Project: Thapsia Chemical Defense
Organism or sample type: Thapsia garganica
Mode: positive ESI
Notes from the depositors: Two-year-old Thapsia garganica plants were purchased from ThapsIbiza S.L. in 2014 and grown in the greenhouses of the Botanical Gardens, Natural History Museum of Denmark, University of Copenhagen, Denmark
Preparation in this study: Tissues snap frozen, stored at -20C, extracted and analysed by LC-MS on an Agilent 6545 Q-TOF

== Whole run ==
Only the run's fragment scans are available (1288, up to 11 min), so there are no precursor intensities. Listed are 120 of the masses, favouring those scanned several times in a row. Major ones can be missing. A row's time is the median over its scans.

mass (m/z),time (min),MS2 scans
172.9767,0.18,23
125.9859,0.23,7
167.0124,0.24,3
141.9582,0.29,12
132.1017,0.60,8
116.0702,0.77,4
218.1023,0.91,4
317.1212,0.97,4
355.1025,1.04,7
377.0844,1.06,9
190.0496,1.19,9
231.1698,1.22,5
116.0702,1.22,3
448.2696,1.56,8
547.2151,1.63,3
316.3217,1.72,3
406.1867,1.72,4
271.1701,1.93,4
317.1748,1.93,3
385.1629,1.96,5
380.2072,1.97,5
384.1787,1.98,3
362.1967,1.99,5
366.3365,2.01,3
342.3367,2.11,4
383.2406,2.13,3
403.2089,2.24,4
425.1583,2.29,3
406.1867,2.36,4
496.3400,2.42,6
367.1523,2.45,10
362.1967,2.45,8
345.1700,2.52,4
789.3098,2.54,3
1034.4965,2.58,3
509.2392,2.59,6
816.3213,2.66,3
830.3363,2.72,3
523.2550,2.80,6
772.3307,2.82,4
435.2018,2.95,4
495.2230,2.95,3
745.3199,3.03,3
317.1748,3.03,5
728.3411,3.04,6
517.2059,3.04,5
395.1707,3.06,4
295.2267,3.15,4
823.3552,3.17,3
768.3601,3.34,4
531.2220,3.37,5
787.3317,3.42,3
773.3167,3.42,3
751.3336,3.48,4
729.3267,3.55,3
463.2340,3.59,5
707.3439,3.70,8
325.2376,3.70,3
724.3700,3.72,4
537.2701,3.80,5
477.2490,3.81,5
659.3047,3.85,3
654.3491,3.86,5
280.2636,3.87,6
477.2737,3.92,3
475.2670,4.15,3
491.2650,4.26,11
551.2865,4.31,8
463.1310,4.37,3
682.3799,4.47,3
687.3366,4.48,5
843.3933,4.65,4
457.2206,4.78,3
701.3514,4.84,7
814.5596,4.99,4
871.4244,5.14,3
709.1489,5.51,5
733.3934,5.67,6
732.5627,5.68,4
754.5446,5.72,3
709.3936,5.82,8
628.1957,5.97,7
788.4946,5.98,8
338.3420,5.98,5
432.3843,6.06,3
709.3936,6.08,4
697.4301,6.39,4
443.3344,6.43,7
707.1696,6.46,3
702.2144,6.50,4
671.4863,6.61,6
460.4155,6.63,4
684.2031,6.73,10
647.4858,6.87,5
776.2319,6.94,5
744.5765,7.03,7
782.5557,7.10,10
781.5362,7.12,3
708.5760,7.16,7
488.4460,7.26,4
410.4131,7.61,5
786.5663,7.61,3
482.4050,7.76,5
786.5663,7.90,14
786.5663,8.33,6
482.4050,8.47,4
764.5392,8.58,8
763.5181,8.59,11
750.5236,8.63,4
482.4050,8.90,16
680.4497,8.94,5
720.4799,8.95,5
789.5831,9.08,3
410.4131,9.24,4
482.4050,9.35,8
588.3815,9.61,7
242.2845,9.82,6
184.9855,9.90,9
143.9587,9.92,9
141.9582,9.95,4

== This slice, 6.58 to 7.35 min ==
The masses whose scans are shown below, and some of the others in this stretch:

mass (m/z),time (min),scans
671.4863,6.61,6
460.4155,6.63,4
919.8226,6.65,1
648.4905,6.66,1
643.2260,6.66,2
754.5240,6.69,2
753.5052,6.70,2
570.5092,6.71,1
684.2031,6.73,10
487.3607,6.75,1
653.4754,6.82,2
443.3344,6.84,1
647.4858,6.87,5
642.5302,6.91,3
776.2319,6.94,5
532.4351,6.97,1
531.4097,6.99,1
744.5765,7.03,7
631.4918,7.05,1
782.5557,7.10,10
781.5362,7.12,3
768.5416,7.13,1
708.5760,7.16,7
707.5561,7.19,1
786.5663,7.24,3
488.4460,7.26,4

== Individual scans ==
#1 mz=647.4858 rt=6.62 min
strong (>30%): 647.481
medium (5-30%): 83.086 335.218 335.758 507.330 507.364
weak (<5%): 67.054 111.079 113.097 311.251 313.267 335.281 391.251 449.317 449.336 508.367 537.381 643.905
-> Tentative composition C37H68NaO7+. A better scan would help confirm this. Confidence 0.74.
Assigned peaks: 67.054: C5H7+; 83.086: C6H11+; 111.079: C5H12NaO+; 113.097: C7H13O+; 647.481: C37H68NaO7+ precursor

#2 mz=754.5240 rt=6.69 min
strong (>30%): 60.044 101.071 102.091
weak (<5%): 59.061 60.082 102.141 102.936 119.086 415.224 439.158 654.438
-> Small ions: 101.071 C4H9N2O+, 60.044 C2H6NO+.

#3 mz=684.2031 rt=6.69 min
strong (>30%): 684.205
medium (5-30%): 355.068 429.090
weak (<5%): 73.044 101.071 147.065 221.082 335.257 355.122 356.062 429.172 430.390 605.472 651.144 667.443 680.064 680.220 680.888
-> Likely siloxane background ion. A better scan would help confirm this. Confidence 0.93.

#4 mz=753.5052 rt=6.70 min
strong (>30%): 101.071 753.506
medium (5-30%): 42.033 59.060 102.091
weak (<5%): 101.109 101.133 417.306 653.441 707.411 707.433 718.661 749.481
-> Small ions: 102.091 C5H12NO+, 101.071 C4H9N2O+, 59.060 C2H7N2+, 42.033 C2H4N+.

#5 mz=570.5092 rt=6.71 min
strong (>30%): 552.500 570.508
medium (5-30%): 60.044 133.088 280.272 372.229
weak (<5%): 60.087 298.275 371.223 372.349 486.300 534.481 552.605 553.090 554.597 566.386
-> Tentative composition C34H68NO5+. A better scan would help confirm this.

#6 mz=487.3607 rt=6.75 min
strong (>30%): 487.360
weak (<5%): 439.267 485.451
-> Tentative composition C25H52NaO7+. A better scan would help confirm this.

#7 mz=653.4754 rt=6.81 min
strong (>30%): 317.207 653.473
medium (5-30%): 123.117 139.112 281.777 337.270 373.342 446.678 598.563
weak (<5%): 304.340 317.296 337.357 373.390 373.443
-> Tentative composition C39H66NaO6+.
Assigned peaks: 123.117: C9H15+; 139.112: C9H15O+; 317.207: C18H30NaO3+; 373.342: C24H46NaO+; 653.473: C39H66NaO6+ precursor

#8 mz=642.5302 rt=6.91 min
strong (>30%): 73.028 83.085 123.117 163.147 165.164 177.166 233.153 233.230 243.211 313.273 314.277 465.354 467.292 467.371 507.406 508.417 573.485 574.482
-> Tentative composition C37H72NO7+.

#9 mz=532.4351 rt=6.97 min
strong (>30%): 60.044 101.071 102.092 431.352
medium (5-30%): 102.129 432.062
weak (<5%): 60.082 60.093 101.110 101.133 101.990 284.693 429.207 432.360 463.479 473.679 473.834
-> Small ions: 102.092 C5H12NO+, 101.071 C4H9N2O+, 60.044 C2H6NO+.

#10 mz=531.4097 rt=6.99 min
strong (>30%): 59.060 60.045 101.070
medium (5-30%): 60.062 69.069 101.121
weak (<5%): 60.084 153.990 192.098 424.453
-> Small ions: 101.070 C4H9N2O+, 69.069 C5H9+, 60.045 C2H6NO+, 59.060 C2H7N2+.

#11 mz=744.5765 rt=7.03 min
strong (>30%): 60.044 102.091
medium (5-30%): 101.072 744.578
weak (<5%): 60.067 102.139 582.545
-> Small ions: 60.044 C2H6NO+. Formula candidates: C45H78NO7+, score 0.28.

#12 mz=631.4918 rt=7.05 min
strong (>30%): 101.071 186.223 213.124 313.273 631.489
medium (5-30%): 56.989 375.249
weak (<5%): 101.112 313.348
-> Tentative composition C37H68NaO6+.
Assigned peaks: 213.124: C13H18NaO+; 313.273: C19H37O3+; 375.249: C21H36NaO4+; 631.489: C37H68NaO6+ precursor

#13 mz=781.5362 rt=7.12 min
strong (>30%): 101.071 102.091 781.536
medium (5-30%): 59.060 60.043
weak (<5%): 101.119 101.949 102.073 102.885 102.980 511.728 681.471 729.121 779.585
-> Small ions: 101.071 C4H9N2O+, 60.043 C2H6NO+, 59.060 C2H7N2+.

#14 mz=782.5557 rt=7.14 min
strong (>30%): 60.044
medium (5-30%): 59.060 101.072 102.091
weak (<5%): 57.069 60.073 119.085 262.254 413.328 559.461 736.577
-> Small ions: 101.072 C4H9N2O+, 60.044 C2H6NO+, 59.060 C2H7N2+.

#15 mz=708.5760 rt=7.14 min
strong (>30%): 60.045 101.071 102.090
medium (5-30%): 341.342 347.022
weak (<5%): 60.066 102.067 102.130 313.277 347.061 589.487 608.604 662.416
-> Small ions: 101.071 C4H9N2O+, 60.045 C2H6NO+.

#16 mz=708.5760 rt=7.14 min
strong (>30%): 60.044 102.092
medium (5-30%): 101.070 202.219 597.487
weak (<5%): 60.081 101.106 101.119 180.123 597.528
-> Small ions: 102.092 C5H12NO+, 101.070 C4H9N2O+, 60.044 C2H6NO+.

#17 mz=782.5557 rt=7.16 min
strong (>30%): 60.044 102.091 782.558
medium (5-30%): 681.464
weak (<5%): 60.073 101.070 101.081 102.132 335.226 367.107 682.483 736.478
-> Small ions: 102.091 C5H12NO+, 60.044 C2H6NO+.

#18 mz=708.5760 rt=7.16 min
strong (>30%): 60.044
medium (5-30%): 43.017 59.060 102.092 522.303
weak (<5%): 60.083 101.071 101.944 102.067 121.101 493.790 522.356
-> Small ions: 102.092 C5H12NO+, 60.044 C2H6NO+, 59.060 C2H7N2+, 43.017 C2H3O+.

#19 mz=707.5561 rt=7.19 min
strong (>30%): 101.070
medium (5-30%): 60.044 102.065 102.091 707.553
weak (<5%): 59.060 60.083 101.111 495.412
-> Small ions: 101.070 C4H9N2O+, 60.044 C2H6NO+.

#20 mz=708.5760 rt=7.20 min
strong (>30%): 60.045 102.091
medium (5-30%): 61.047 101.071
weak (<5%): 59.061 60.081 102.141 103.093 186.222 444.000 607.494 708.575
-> Small ions: 102.091 C5H12NO+, 101.071 C4H9N2O+, 60.045 C2H6NO+.

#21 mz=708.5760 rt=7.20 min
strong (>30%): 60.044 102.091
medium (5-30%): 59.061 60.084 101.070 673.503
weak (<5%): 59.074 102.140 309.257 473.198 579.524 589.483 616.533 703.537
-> Small ions: 101.070 C4H9N2O+, 60.044 C2H6NO+, 59.061 C2H7N2+.

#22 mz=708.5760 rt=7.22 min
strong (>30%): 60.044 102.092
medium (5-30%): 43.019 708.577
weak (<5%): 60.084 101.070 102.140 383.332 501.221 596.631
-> Small ions: 102.092 C5H12NO+, 60.044 C2H6NO+, 43.019 C2H3O+.

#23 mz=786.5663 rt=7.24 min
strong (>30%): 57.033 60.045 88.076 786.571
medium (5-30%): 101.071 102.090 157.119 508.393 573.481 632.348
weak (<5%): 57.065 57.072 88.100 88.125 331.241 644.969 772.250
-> Small ions: 101.071 C4H9N2O+, 88.076 C4H10NO+, 60.045 C2H6NO+, 57.033 C3H5O+.

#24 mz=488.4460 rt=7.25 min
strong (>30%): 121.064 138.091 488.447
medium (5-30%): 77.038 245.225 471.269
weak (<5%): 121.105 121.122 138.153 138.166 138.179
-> [M+H]+ of C32H57NO2; a weak lead is N-Tetracosanoyltyramine, CCCCCCCCCCCCCCCCCCCCCCCC(=O)NCCc1ccc(O)cc1 or something close to it. Confidence 0.66. Likely class: Phenols.
Assigned peaks: 77.038: C6H5+; 121.064: C8H9O+; 138.091: C8H12NO+; 245.225: C18H29+; 488.447: C32H58NO2+ precursor

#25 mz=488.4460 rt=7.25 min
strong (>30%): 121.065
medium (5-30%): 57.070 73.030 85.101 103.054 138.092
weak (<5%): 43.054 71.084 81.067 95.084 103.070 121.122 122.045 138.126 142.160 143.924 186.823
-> Ion formula C32H58NO2+; adduct and structure open. A better scan would help confirm this.

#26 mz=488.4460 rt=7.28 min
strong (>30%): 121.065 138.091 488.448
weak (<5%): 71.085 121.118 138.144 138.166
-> Formula candidates: C32H58NO2+, score 0.87. Top candidate: [M+H]+ of C32H57NO2. Assuming C32H58NO2+: assigned ions: 138.091 C8H12NO+, 121.065 C8H9O+, 71.085 C5H11+.

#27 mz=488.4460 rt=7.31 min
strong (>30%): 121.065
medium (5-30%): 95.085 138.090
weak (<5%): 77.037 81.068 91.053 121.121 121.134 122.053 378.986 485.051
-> [M+H]+ of C32H57NO2; a weak lead is N-Tetracosanoyltyramine, CCCCCCCCCCCCCCCCCCCCCCCC(=O)NCCc1ccc(O)cc1 or something close to it. Confidence 0.68.
Candidates for C32H57NO2 [M+H]+, with the chance of each: N-Tetracosanoyltyramine, CCCCCCCCCCCCCCCCCCCCCCCC(=O)NCCc1ccc(O)cc1 (0.35); N-(4-hydroxyphenyl)hexacosanamide, CCCCCCCCCCCCCCCCCCCCCCCCCC(=O)Nc1ccc(O)cc1 (0.04); none of these (0.61)
Assigned peaks: 95.085: C7H11+; 121.065: C8H9O+; 138.090: C8H12NO+

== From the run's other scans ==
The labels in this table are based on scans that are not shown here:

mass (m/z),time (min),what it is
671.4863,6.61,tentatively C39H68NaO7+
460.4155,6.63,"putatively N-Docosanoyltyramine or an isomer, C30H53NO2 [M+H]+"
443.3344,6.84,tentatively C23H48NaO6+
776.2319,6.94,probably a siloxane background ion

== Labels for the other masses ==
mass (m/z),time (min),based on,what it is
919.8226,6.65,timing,probably [2M+H]+ of the molecule that gives 460.4155 (putatively N-Docosanoyltyramine or an isomer)
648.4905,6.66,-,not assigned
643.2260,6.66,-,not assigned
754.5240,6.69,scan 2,not assigned
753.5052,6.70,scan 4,not assigned
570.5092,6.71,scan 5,tentatively C34H68NO5+
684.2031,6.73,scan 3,probably a siloxane background ion
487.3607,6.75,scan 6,tentatively C25H52NaO7+
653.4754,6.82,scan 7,tentatively C39H66NaO6+
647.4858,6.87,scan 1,tentatively C37H68NaO7+
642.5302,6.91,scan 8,tentatively C37H72NO7+
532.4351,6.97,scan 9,not assigned
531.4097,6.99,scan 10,not assigned
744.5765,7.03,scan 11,not assigned
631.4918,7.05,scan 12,tentatively C37H68NaO6+
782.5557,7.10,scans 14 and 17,not assigned
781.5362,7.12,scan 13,not assigned
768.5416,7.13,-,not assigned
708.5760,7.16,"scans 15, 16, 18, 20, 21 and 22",not assigned
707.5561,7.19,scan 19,not assigned
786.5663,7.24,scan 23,not assigned
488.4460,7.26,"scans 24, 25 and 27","tentatively N-Tetracosanoyltyramine or an isomer, C32H57NO2 [M+H]+"

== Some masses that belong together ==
- At 6.63 min, 2 masses probably come from one molecule, putatively N-Docosanoyltyramine or an isomer (C30H53NO2): 460.4155 [M+H]+ and 919.8226 [2M+H]+.